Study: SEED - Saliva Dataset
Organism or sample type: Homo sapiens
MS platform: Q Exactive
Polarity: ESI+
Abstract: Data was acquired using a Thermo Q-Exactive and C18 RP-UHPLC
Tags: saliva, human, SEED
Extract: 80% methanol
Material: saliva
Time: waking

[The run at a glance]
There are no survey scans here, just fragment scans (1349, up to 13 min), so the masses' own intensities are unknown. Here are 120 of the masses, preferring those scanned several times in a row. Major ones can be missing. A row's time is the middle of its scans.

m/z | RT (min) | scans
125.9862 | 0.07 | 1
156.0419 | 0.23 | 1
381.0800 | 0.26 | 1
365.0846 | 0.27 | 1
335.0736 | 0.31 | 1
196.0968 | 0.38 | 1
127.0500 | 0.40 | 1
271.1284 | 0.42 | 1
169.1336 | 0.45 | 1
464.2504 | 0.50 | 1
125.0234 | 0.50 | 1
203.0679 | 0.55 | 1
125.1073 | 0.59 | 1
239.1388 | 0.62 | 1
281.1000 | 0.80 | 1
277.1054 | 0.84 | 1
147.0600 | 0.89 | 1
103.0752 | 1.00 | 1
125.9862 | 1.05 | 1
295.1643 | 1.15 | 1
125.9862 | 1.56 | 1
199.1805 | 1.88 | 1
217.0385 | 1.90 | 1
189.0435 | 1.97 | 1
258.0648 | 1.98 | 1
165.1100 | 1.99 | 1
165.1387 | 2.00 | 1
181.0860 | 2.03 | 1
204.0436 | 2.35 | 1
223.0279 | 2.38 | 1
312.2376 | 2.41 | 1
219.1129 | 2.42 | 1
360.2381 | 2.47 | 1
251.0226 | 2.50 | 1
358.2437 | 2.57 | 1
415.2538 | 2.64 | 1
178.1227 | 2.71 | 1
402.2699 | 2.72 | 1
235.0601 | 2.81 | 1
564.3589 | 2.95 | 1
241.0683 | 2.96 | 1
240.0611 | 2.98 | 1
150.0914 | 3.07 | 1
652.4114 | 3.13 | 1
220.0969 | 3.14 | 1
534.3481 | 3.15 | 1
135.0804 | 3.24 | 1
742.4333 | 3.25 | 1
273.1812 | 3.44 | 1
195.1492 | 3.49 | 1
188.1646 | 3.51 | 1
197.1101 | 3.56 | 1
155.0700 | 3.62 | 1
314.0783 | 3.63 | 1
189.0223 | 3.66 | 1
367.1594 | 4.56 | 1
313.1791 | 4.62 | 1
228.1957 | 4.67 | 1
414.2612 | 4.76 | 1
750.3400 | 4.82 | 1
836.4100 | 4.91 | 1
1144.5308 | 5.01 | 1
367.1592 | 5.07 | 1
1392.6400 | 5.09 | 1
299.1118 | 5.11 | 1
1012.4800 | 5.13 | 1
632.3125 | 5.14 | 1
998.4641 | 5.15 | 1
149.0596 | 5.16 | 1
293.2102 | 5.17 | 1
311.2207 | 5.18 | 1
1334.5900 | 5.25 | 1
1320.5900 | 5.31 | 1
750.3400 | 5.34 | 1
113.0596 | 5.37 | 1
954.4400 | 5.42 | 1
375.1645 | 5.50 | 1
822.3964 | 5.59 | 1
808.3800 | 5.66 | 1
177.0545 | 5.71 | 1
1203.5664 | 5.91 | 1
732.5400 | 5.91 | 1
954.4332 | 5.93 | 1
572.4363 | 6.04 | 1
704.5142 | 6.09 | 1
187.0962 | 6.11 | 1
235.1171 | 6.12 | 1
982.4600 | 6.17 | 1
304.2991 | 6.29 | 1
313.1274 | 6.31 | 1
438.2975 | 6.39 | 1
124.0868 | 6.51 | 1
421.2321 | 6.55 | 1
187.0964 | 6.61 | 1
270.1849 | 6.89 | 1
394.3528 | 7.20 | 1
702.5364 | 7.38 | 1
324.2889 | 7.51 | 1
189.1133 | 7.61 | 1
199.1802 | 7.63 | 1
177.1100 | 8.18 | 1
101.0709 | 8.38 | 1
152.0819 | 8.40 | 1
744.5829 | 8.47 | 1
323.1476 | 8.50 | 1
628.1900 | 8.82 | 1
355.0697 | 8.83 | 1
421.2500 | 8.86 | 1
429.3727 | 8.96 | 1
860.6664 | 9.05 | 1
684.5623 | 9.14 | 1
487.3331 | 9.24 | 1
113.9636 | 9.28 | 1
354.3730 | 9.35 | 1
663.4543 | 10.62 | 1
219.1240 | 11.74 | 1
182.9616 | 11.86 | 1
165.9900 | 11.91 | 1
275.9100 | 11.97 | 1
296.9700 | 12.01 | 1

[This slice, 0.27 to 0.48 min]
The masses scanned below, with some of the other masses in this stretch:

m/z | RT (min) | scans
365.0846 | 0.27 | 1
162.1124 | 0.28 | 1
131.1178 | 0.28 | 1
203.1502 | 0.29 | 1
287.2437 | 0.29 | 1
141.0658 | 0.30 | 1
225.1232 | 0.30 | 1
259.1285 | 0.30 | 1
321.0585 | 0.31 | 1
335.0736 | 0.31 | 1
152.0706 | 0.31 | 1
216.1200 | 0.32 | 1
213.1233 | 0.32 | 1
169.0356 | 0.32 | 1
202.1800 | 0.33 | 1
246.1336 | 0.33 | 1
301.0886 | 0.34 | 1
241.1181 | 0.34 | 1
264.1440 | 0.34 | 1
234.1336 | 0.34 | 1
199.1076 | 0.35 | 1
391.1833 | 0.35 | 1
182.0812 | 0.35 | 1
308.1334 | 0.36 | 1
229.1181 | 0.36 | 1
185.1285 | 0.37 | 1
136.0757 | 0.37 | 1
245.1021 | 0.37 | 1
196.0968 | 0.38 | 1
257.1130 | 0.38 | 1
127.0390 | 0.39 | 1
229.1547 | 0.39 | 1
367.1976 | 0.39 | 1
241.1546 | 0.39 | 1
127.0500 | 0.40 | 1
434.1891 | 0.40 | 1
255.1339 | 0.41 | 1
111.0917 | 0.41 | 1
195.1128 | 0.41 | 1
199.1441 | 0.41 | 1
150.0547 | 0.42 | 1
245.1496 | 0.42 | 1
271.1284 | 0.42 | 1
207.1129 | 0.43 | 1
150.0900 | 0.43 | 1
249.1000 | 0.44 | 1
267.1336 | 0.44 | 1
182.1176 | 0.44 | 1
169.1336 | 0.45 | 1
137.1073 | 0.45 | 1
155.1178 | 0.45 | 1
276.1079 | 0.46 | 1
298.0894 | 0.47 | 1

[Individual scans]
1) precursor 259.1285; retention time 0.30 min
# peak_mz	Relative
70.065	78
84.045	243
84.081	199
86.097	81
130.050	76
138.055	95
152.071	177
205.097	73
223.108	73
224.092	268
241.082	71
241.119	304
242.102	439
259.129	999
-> Likely formula C11H18N2O5 ([M+H]+, ion C11H19N2O5+). (p = 0.84).
Assigned peaks:
- 259.129 C11H19N2O5+ (precursor)
- 242.102 C11H16NO5+ (loss of NH3)
- 241.119 C11H17N2O4+ (loss of H2O)
- 224.092 C11H14NO4+ (loss of H2O + NH3)
- 223.108 C11H15N2O3+ (loss of 2 H2O)
- 205.097 C11H13N2O2+ (loss of 3 H2O)
- 152.071 C8H10NO2+
- 138.055 C7H8NO2+
- 130.050 C5H8NO3+
- 86.097 C5H12N+
- 84.081 C5H10N+
- 84.045 C4H6NO+
- 70.065 C4H8N+

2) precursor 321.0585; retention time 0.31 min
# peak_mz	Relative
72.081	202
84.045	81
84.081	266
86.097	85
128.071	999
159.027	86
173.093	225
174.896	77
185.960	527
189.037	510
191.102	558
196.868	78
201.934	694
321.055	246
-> Reads as inorganic or metal-containing ion. This scan alone may not settle the call. (p = 0.76)

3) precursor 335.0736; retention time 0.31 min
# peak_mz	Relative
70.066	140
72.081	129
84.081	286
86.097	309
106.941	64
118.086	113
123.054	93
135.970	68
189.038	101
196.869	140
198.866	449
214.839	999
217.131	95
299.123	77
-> Fragments with one fitting formula: 118.086 C5H12NO2+, 86.097 C5H12N+, 84.081 C5H10N+, 72.081 C4H10N+, 70.066 C4H8N+. Often a marker: 86.097 (leucine or isoleucine immonium), 84.081 (lysine or pipecolate immonium); isomers are possible.

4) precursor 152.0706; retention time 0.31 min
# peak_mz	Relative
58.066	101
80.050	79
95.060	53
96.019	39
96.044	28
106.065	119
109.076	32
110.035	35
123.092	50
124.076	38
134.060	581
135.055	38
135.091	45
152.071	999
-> The ion is C8H10NO2+. This scan alone may not settle the call. (p = 0.98).
Assigned peaks:
- 152.071 C8H10NO2+ (precursor)
- 134.060 C8H8NO+ (loss of H2O)
- 124.076 C7H10NO+ (loss of CO)
- 106.065 C7H8N+ (loss of CH2O2)
- 96.044 C5H6NO+ (loss of C3H4O)
- 80.050 C5H6N+ (loss of C3H4O2)

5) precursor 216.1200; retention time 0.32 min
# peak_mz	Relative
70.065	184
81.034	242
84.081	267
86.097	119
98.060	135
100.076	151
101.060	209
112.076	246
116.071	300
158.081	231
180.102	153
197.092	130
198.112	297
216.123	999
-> Likely formula C10H17NO4 ([M+H]+, ion C10H18NO4+). (p = 0.81).
Assigned peaks:
- 216.123 C10H18NO4+ (precursor)
- 198.112 C10H16NO3+ (loss of H2O)
- 180.102 C10H14NO2+ (loss of 2 H2O)
- 158.081 C7H12NO3+ (loss of C3H6O)
- 116.071 C5H10NO2+
- 112.076 C6H10NO+
- 101.060 C5H9O2+
- 100.076 C5H10NO+
- 98.060 C5H8NO+
- 86.097 C5H12N+
- 84.081 C5H10N+
- 81.034 C5H5O+
- 70.065 C4H8N+

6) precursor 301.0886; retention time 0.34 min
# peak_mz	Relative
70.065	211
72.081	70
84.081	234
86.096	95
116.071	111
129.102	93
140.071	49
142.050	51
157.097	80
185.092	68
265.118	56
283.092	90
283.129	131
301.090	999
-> Fragments with one fitting formula: 86.096 C5H12N+, 84.081 C5H10N+, 72.081 C4H10N+, 70.065 C4H8N+. Often a marker: 84.081 (lysine or pipecolate immonium), 70.065 (proline immonium); isomers are possible.

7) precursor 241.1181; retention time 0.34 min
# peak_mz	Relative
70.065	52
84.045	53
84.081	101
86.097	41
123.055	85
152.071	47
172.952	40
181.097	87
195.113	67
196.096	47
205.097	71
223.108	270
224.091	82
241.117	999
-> Appears at about the same time as scan 1, and together they fit one molecule, C11H18N2O5, as [M+H]+ there and [M+H-H2O]+ here. That would make the ion C11H17N2O4+.
Assigned peaks:
- 241.117 C11H17N2O4+ (precursor)
- 223.108 C11H15N2O3+ (loss of H2O)
- 205.097 C11H13N2O2+ (loss of 2 H2O)
- 196.096 C10H14NO3+ (loss of CH3NO)
- 195.113 C10H15N2O2+ (loss of CH2O2)
- 181.097 C9H13N2O2+ (loss of C2H4O2)
- 152.071 C8H10NO2+ (loss of C3H7NO2)
- 123.055 C6H7N2O+
- 86.097 C5H12N+
- 84.081 C5H10N+
- 84.045 C4H6NO+
- 70.065 C4H8N+

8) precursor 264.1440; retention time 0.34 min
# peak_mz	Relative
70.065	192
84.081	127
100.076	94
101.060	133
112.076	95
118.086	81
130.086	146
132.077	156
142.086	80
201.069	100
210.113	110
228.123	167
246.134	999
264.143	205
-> Likely formula C11H21NO6 ([M+H]+, ion C11H22NO6+). (p = 0.96).
Assigned peaks:
- 264.143 C11H22NO6+ (precursor)
- 246.134 C11H20NO5+ (loss of H2O)
- 228.123 C11H18NO4+ (loss of 2 H2O)
- 210.113 C11H16NO3+ (loss of 3 H2O)
- 142.086 C7H12NO2+
- 130.086 C6H12NO2+
- 118.086 C5H12NO2+
- 112.076 C6H10NO+
- 101.060 C5H9O2+
- 100.076 C5H10NO+
- 84.081 C5H10N+
- 70.065 C4H8N+

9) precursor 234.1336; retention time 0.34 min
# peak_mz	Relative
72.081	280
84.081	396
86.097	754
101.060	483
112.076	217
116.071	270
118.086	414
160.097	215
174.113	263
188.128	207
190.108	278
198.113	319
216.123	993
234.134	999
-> Likely formula C10H19NO5 ([M+H]+, ion C10H20NO5+). (p = 0.93).
Assigned peaks:
- 234.134 C10H20NO5+ (precursor)
- 216.123 C10H18NO4+ (loss of H2O)
- 198.113 C10H16NO3+ (loss of 2 H2O)
- 190.108 C8H16NO4+ (loss of C2H4O)
- 188.128 C9H18NO3+ (loss of CH2O2)
- 174.113 C8H16NO3+ (loss of C2H4O2)
- 160.097 C7H14NO3+ (loss of C3H6O2)
- 118.086 C5H12NO2+
- 116.071 C5H10NO2+
- 112.076 C6H10NO+
- 101.060 C5H9O2+
- 86.097 C5H12N+
- 84.081 C5H10N+
- 72.081 C4H10N+

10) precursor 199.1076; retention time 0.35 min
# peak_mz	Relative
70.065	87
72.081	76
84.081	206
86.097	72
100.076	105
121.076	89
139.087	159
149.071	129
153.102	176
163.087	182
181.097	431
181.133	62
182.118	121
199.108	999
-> The ion is C9H15N2O3+. (p = 0.98).
Assigned peaks:
- 199.108 C9H15N2O3+ (precursor)
- 181.097 C9H13N2O2+ (loss of H2O)
- 163.087 C9H11N2O+ (loss of 2 H2O)
- 153.102 C8H13N2O+ (loss of CH2O2)
- 149.071 C8H9N2O+
- 139.087 C7H11N2O+ (loss of C2H4O2)
- 121.076 C7H9N2+ (loss of C2H6O3)
- 100.076 C5H10NO+ (loss of C4H5NO2)
- 86.097 C5H12N+
- 84.081 C5H10N+
- 72.081 C4H10N+
- 70.065 C4H8N+

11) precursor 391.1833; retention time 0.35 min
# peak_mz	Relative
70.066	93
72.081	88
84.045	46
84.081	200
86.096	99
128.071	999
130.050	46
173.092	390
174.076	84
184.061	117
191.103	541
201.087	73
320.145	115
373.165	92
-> Tentatively alanyl-gamma-glutamyl-meso-diaminopimelic acid, CC(N)C(=O)NC(CCC(=O)NC(CCCC(N)C(=O)O)C(=O)O)C(=O)O or a related isomer (C15H26N4O8, [M+H]+). (p = 0.61). Class: Carboxylic acids and derivatives.
Assigned peaks:
- 320.145 C12H22N3O7+ (loss of C3H5NO)
- 201.087 C8H13N2O4+
- 191.103 C7H15N2O4+
- 184.061 C8H10NO4+
- 174.076 C7H12NO4+
- 173.092 C7H13N2O3+
- 130.050 C5H8NO3+
- 128.071 C6H10NO2+
- 86.096 C5H12N+
- 84.081 C5H10N+
- 84.045 C4H6NO+
- 72.081 C4H10N+
- 70.066 C4H8N+

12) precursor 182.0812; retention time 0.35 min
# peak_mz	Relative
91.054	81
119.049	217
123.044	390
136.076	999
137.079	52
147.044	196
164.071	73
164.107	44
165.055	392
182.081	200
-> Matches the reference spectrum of Tyrosine. Formula C9H11NO3, ion [M+H]+, structure OC(=O)C(N)Cc1ccc(O)cc1. Belongs to Organic acids and derivatives > Carboxylic acids and derivatives.
Assigned peaks:
- 182.081 C9H12NO3+ (precursor)
- 165.055 C9H9O3+ (loss of NH3)
- 147.044 C9H7O2+ (loss of H2O + NH3)
- 136.076 C8H10NO+ (loss of CH2O2)
- 123.044 C7H7O2+ (loss of C2H5NO)
- 119.049 C8H7O+ (loss of CH5NO2)
- 91.054 C7H7+ (loss of C2H5NO3)

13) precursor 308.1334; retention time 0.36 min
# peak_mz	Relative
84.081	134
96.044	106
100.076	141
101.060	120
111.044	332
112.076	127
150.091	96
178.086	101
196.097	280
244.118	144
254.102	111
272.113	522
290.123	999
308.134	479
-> Likely formula C12H21NO8 ([M+H]+, ion C12H22NO8+). This scan alone may not settle the call. (p = 0.81).
Assigned peaks:
- 308.134 C12H22NO8+ (precursor)
- 290.123 C12H20NO7+ (loss of H2O)
- 272.113 C12H18NO6+ (loss of 2 H2O)
- 254.102 C12H16NO5+ (loss of 3 H2O)
- 244.118 C11H18NO5+ (loss of CH2O2 + H2O)
- 196.097 C10H14NO3+
- 178.086 C10H12NO2+
- 150.091 C9H12NO+
- 112.076 C6H10NO+
- 111.044 C6H7O2+
- 101.060 C5H9O2+
- 100.076 C5H10NO+
- 96.044 C5H6NO+
- 84.081 C5H10N+

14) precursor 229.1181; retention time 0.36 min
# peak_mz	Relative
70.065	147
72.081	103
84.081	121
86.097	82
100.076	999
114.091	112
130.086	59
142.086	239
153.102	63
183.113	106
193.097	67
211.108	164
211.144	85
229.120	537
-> The ion is C10H17N2O4+. (p = 1.00).
Assigned peaks:
- 229.120 C10H17N2O4+ (precursor)
- 211.108 C10H15N2O3+ (loss of H2O)
- 193.097 C10H13N2O2+ (loss of 2 H2O)
- 183.113 C9H15N2O2+ (loss of CH2O2)
- 153.102 C8H13N2O+ (loss of C2H4O3)
- 142.086 C7H12NO2+ (loss of C3H5NO2)
- 130.086 C6H12NO2+ (loss of C4H5NO2)
- 114.091 C6H12NO+
- 100.076 C5H10NO+
- 86.097 C5H12N+
- 84.081 C5H10N+
- 72.081 C4H10N+
- 70.065 C4H8N+

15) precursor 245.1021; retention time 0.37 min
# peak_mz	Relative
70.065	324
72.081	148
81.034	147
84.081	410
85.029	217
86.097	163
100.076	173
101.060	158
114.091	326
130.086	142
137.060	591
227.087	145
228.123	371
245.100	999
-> Fragments with one fitting formula: 114.091 C6H12NO+, 101.060 C5H9O2+, 100.076 C5H10NO+, 86.097 C5H12N+, 85.029 C4H5O2+, 84.081 C5H10N+, 81.034 C5H5O+, 72.081 C4H10N+, 70.065 C4H8N+. Often a marker: 86.097 (leucine or isoleucine immonium), 84.081 (lysine or pipecolate immonium), 70.065 (proline immonium); isomers are possible.

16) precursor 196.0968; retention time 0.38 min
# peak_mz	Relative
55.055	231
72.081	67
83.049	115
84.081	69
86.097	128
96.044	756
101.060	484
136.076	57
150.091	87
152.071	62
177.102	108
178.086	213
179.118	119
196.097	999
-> The ion is C10H14NO3+. (p = 1.00).
Assigned peaks:
- 196.097 C10H14NO3+ (precursor)
- 178.086 C10H12NO2+ (loss of H2O)
- 152.071 C8H10NO2+ (loss of C2H4O)
- 150.091 C9H12NO+ (loss of CH2O2)
- 136.076 C8H10NO+ (loss of C2H4O2)
- 101.060 C5H9O2+ (loss of C5H5NO)
- 96.044 C5H6NO+
- 84.081 C5H10N+
- 83.049 C5H7O+
- 72.081 C4H10N+
- 55.055 C4H7+

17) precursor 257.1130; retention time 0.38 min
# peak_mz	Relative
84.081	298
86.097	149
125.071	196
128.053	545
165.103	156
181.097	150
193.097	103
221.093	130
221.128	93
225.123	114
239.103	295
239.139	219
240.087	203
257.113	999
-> Likely formula C11H16N2O5 ([M+H]+, ion C11H17N2O5+). (p = 0.72).
Assigned peaks:
- 257.113 C11H17N2O5+ (precursor)
- 240.087 C11H14NO5+ (loss of NH3)
- 239.103 C11H15N2O4+ (loss of H2O)
- 193.097 C10H13N2O2+ (loss of CH2O2 + H2O)
- 181.097 C9H13N2O2+ (loss of C2H4O3)
- 165.103 C9H13N2O+ (loss of C2H4O4)
- 125.071 C6H9N2O+
- 86.097 C5H12N+
- 84.081 C5H10N+
Structure candidates for C11H16N2O5 [M+H]+, most likely first:
- 1-(beta-Ribofuranosyl)-1,4-dihydronicotinamide, NC(=O)C1=CN(C2OC(CO)C(O)C2O)C=CC1, p=0.44
- NC(=O)CCC(NCc1ccc(CO)o1)C(=O)O, p=0.05
- something else, p=0.51

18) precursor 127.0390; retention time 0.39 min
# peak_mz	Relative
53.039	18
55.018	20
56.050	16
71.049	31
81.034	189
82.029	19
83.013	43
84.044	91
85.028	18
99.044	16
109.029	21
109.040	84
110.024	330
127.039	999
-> The ion is C6H7O3+.

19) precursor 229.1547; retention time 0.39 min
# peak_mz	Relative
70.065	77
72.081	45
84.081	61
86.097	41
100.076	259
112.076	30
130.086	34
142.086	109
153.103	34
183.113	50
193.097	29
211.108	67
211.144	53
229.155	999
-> The ion is C11H21N2O3+. (p = 0.99).
Assigned peaks:
- 229.155 C11H21N2O3+ (precursor)
- 211.144 C11H19N2O2+ (loss of H2O)
- 183.113 C9H15N2O2+ (loss of C2H6O)
- 153.103 C8H13N2O+ (loss of C3H8O2)
- 142.086 C7H12NO2+ (loss of C4H9NO)
- 130.086 C6H12NO2+ (loss of C5H9NO)
- 112.076 C6H10NO+
- 100.076 C5H10NO+
- 86.097 C5H12N+
- 84.081 C5H10N+
- 72.081 C4H10N+
- 70.065 C4H8N+

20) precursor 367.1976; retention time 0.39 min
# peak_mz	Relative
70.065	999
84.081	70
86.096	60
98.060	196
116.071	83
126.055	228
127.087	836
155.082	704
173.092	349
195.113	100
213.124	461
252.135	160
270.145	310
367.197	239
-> Tentatively NCC(=O)N1CCCC1C(=O)N1CCCC1C(=O)N1CCCC1C(=O)O or a related isomer (C17H26N4O5, [M+H]+). (p = 0.61). Class: Polypeptides.
Assigned peaks:
- 367.197 C17H27N4O5+ (precursor)
- 270.145 C12H20N3O4+ (loss of C5H7NO)
- 252.135 C12H18N3O3+
- 213.124 C10H17N2O3+
- 195.113 C10H15N2O2+
- 173.092 C7H13N2O3+
- 155.082 C7H11N2O2+
- 127.087 C6H11N2O+
- 126.055 C6H8NO2+
- 116.071 C5H10NO2+
- 98.060 C5H8NO+
- 86.096 C5H12N+
- 84.081 C5H10N+
- 70.065 C4H8N+

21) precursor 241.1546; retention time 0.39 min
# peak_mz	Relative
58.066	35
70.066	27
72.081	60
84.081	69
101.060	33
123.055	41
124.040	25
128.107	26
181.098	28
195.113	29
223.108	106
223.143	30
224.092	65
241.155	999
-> Tentative composition C12H21N2O3+. Another ion of the same compound would help confirm this. (p = 0.89).
Assigned peaks:
- 241.155 C12H21N2O3+ (precursor)
- 195.113 C10H15N2O2+ (loss of C2H6O)
- 181.098 C9H13N2O2+ (loss of C3H8O)
- 128.107 C7H14NO+
- 124.040 C6H6NO2+
- 123.055 C6H7N2O+
- 101.060 C5H9O2+
- 84.081 C5H10N+
- 72.081 C4H10N+
- 70.066 C4H8N+
- 58.066 C3H8N+

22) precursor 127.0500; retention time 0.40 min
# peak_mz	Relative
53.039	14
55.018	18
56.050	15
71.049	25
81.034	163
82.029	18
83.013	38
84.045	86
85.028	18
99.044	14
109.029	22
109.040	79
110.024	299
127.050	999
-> Level 3: C5H6N2O2 | [M+H]+ | Thymine or isomer | Cc1cnc(O)nc1O. Belongs to Organoheterocyclic compounds > Diazines.
Assigned peaks:
- 127.050 C5H7N2O2+ (precursor)
- 110.024 C5H4NO2+ (loss of NH3)
- 109.040 C5H5N2O+ (loss of H2O)
- 84.045 C4H6NO+ (loss of HNCO)
- 82.029 C4H4NO+ (loss of CH3NO)
- 56.050 C3H6N+ (loss of C2HNO2)

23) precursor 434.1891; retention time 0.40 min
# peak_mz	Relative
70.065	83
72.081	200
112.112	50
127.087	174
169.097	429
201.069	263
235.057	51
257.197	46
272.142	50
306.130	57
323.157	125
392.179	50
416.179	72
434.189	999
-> Likely formula C17H31N5O4S2 ([M+H]+, ion C17H32N5O4S2+). (p = 0.87). Class: Carboxylic acids and derivatives.
Assigned peaks:
- 434.189 C17H32N5O4S2+ (precursor)
- 416.179 C17H30N5O3S2+ (loss of H2O)
- 392.179 C15H30N5O3S2+ (loss of C2H2O)
- 323.157 C12H27N4O2S2+
- 306.130 C12H24N3O2S2+
- 272.142 C12H22N3O2S+
- 257.197 C12H25N4O2+
- 169.097 C8H13N2O2+
- 127.087 C6H11N2O+
- 112.112 C7H14N+
- 72.081 C4H10N+
- 70.065 C4H8N+

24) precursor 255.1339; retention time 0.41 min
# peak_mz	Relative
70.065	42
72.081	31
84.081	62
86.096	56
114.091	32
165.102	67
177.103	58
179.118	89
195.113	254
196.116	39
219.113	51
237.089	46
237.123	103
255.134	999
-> Likely formula C12H18N2O4 ([M+H]+, ion C12H19N2O4+). (p = 0.84).
Assigned peaks:
- 255.134 C12H19N2O4+ (precursor)
- 237.123 C12H17N2O3+ (loss of H2O)
- 219.113 C12H15N2O2+ (loss of 2 H2O)
- 195.113 C10H15N2O2+ (loss of C2H4O2)
- 179.118 C10H15N2O+ (loss of C2H4O3)
- 177.103 C10H13N2O+ (loss of C2H6O3)
- 165.102 C9H13N2O+ (loss of C3H6O3)
- 114.091 C6H12NO+
- 86.096 C5H12N+
- 84.081 C5H10N+
- 72.081 C4H10N+
- 70.065 C4H8N+

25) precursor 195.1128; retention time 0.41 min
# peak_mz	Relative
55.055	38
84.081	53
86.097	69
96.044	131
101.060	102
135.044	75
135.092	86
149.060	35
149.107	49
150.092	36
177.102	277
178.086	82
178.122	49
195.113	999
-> The ion is C10H15N2O2+. (p = 0.99).
Assigned peaks:
- 195.113 C10H15N2O2+ (precursor)
- 178.086 C10H12NO2+ (loss of NH3)
- 177.102 C10H13N2O+ (loss of H2O)
- 150.092 C9H12NO+ (loss of CH3NO)
- 149.107 C9H13N2+ (loss of CH2O2)
- 149.060 C9H9O2+ (loss of CH6N2)
- 135.092 C8H11N2+ (loss of C2H4O2)
- 135.044 C8H7O2+ (loss of C2H8N2)
- 101.060 C5H9O2+ (loss of C5H6N2)
- 96.044 C5H6NO+ (loss of C5H9NO)
- 86.097 C5H12N+
- 84.081 C5H10N+
- 55.055 C4H7+

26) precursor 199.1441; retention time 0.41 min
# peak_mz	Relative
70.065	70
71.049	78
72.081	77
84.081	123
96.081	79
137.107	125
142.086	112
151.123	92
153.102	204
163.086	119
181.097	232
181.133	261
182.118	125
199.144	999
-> The ion is C10H19N2O2+. (p = 0.97).
Assigned peaks:
- 199.144 C10H19N2O2+ (precursor)
- 182.118 C10H16NO2+ (loss of NH3)
- 181.133 C10H17N2O+ (loss of H2O)
- 153.102 C8H13N2O+ (loss of C2H6O)
- 151.123 C9H15N2+ (loss of CH4O2)
- 142.086 C7H12NO2+ (loss of C3H7N)
- 137.107 C8H13N2+ (loss of C2H6O2)
- 96.081 C6H10N+
- 84.081 C5H10N+
- 72.081 C4H10N+
- 71.049 C4H7O+
- 70.065 C4H8N+

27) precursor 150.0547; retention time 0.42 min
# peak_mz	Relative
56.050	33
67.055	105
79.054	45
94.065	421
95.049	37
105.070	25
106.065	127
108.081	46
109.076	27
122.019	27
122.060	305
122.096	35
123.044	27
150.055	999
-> The ion is C8H8NO2+. (p = 1.00). Class: Pyridines and derivatives.
Assigned peaks:
- 150.055 C8H8NO2+ (precursor)
- 123.044 C7H7O2+ (loss of HCN)
- 122.060 C7H8NO+ (loss of CO)
- 106.065 C7H8N+ (loss of CO2)
- 95.049 C6H7O+ (loss of C2HNO)
- 94.065 C6H8N+ (loss of C2O2)
- 79.054 C6H7+ (loss of C2HNO2)
- 67.055 C5H7+ (loss of C3HNO2)

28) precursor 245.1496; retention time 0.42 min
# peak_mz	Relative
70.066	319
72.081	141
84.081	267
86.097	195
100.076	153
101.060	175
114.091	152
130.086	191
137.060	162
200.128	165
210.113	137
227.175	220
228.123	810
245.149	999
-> The ion is C11H21N2O4+. (p = 0.98).
Assigned peaks:
- 245.149 C11H21N2O4+ (precursor)
- 228.123 C11H18NO4+ (loss of NH3)
- 210.113 C11H16NO3+ (loss of H2O + NH3)
- 200.128 C10H18NO3+ (loss of CH3NO)
- 137.060 C8H9O2+
- 130.086 C6H12NO2+
- 114.091 C6H12NO+
- 101.060 C5H9O2+
- 100.076 C5H10NO+
- 86.097 C5H12N+
- 84.081 C5H10N+
- 72.081 C4H10N+
- 70.066 C4H8N+

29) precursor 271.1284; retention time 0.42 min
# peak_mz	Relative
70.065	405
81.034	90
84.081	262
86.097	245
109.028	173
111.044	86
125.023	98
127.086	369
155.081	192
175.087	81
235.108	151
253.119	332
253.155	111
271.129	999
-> The ion is C12H19N2O5+. This scan alone may not settle the call. (p = 0.96).
Assigned peaks:
- 271.129 C12H19N2O5+ (precursor)
- 253.119 C12H17N2O4+ (loss of H2O)
- 235.108 C12H15N2O3+ (loss of 2 H2O)
- 175.087 C10H11N2O+
- 155.081 C7H11N2O2+
- 127.086 C6H11N2O+
- 125.023 C6H5O3+
- 111.044 C6H7O2+
- 109.028 C6H5O2+
- 86.097 C5H12N+
- 84.081 C5H10N+
- 81.034 C5H5O+
- 70.065 C4H8N+

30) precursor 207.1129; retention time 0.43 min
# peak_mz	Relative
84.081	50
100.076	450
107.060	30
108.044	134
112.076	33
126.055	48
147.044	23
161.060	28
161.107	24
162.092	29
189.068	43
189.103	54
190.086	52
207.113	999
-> The ion is C11H15N2O2+. (p = 1.00).
Assigned peaks:
- 207.113 C11H15N2O2+ (precursor)
- 190.086 C11H12NO2+ (loss of NH3)
- 189.103 C11H13N2O+ (loss of H2O)
- 162.092 C10H12NO+ (loss of CH3NO)
- 161.107 C10H13N2+ (loss of CH2O2)
- 161.060 C10H9O2+ (loss of CH6N2)
- 147.044 C9H7O2+ (loss of C2H8N2)
- 126.055 C6H8NO2+ (loss of C5H7N)
- 112.076 C6H10NO+ (loss of C5H5NO)
- 108.044 C6H6NO+ (loss of C5H9NO)
- 107.060 C6H7N2+
- 100.076 C5H10NO+
- 84.081 C5H10N+

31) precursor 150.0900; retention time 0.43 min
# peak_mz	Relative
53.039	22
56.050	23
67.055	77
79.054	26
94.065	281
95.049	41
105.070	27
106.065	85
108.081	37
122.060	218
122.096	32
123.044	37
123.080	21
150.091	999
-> Likely formula C9H11NO ([M+H]+, ion C9H12NO+). (p = 0.83).
Assigned peaks:
- 150.091 C9H12NO+ (precursor)
- 123.080 C8H11O+ (loss of HCN)
- 122.096 C8H12N+ (loss of CO)
- 122.060 C7H8NO+ (loss of C2H4)
- 108.081 C7H10N+ (loss of C2H2O)
- 106.065 C7H8N+ (loss of C2H4O)
- 105.070 C8H9+ (loss of CH3NO)
- 95.049 C6H7O+ (loss of C3H5N)
- 94.065 C6H8N+ (loss of C3H4O)
- 79.054 C6H7+ (loss of C3H5NO)
- 67.055 C5H7+ (loss of C4H5NO)
- 56.050 C3H6N+ (loss of C6H6O)
- 53.039 C4H5+ (loss of C5H7NO)

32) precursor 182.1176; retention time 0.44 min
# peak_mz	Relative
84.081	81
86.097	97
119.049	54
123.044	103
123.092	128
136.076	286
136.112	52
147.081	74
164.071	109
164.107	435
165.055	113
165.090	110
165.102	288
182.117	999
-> [M+H]+ of C10H15NO2; best candidate, uncertain: Etilefrine, CCNCC(O)c1cccc(O)c1. (p = 0.58).
Assigned peaks:
- 182.117 C10H16NO2+ (precursor)
- 165.090 C10H13O2+ (loss of NH3)
- 164.107 C10H14NO+ (loss of H2O)
- 147.081 C10H11O+ (loss of H2O + NH3)
- 136.112 C9H14N+ (loss of CH2O2)
- 136.076 C8H10NO+ (loss of C2H6O)
- 123.044 C7H7O2+ (loss of C3H9N)
- 119.049 C8H7O+
- 86.097 C5H12N+ (loss of C5H4O2)
- 84.081 C5H10N+ (loss of C5H6O2)
Structure candidates for C10H15NO2 [M+H]+, most likely first:
- Etilefrine, CCNCC(O)c1cccc(O)c1, p=0.58
- 6-hydroxy-1-azaspiro[4.6]undec-3-en-2-one, O=C1C=CC2(CCCCCC2O)N1, p=0.06
- something else, p=0.36

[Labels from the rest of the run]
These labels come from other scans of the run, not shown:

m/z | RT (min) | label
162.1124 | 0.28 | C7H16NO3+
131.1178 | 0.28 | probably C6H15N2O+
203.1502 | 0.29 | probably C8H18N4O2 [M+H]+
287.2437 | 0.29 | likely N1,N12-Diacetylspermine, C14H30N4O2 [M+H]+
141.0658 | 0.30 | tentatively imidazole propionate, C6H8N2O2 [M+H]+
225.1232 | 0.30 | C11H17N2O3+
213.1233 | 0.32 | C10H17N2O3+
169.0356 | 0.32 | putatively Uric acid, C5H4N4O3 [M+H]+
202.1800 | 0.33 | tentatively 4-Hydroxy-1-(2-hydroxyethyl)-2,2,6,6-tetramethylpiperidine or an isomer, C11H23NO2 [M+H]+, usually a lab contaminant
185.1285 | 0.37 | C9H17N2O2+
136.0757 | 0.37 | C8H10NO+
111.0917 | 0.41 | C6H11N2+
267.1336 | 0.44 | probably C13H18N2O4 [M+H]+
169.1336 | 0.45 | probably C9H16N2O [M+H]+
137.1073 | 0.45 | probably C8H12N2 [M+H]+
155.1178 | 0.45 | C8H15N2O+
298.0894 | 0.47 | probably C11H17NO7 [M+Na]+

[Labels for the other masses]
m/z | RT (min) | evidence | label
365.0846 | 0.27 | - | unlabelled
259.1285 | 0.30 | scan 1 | probably C11H18N2O5 [M+H]+
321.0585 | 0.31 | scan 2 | probably an inorganic or metal-containing ion
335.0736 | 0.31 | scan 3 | unlabelled
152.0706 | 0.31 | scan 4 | probably C8H10NO2+
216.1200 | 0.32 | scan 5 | probably C10H17NO4 [M+H]+
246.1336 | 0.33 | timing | probably [M+H-H2O]+ of the molecule that gives 264.1440 (C11H21NO6)
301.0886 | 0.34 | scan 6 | unlabelled
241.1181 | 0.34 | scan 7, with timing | probably [M+H-H2O]+ of the molecule that gives 259.1285 (C11H18N2O5)
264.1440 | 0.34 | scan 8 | probably C11H21NO6 [M+H]+
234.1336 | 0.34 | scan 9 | probably C10H19NO5 [M+H]+
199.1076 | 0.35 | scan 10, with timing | probably [M+NH4]+ of the molecule that gives 182.0812 (putatively Tyrosine)
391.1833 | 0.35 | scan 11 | tentatively alanyl-gamma-glutamyl-meso-diaminopimelic acid or an isomer, C15H26N4O8 [M+H]+
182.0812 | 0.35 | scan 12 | putatively Tyrosine, C9H11NO3 [M+H]+
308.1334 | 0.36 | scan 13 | probably C12H21NO8 [M+H]+
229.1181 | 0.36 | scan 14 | C10H17N2O4+
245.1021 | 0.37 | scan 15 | unlabelled
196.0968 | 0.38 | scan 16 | C10H14NO3+
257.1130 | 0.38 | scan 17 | probably C11H16N2O5 [M+H]+
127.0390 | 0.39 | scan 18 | probably C6H7O3+
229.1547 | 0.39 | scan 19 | C11H21N2O3+
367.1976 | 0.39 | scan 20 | tentatively NCC(=O)N1CCCC1C(=O)N1CCCC1C(=O)N1CCCC1C(=O)O or an isomer, C17H26N4O5 [M+H]+
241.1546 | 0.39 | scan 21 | tentatively C12H21N2O3+
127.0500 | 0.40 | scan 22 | tentatively Thymine or an isomer, C5H6N2O2 [M+H]+
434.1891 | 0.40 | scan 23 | probably C17H31N5O4S2 [M+H]+
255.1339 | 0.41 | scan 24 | probably C12H18N2O4 [M+H]+
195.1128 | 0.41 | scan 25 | C10H15N2O2+
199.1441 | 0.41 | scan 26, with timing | probably [M+NH4]+ of the molecule that gives 182.1176 (tentatively Etilefrine)
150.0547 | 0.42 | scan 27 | C8H8NO2+
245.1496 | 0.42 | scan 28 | C11H21N2O4+
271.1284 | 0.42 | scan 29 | probably C12H19N2O5+
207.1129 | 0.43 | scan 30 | C11H15N2O2+
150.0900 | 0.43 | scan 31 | probably C9H11NO [M+H]+
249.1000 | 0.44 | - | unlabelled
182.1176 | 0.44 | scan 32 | tentatively Etilefrine, C10H15NO2 [M+H]+
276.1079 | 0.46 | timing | probably [M+H]+ of the molecule that gives 298.0894 (C11H17NO7)

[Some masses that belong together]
- At 0.30 min, 2 masses probably come from one molecule, C11H18N2O5: 259.1285 [M+H]+ and 241.1181 [M+H-H2O]+.
- At 0.34 min, 2 masses probably come from one molecule, C11H21NO6: 264.1440 [M+H]+ and 246.1336 [M+H-H2O]+.
- At 0.35 min, 2 masses probably come from one molecule, putatively Tyrosine (C9H11NO3): 182.0812 [M+H]+ and 199.1076 [M+NH4]+.
- At 0.44 min, 2 masses probably come from one molecule, tentatively Etilefrine (C10H15NO2): 182.1176 [M+H]+ and 199.1441 [M+NH4]+.
- At 0.47 min, 2 masses probably come from one molecule, C11H17NO7: 298.0894 [M+Na]+ and 276.1079 [M+H]+.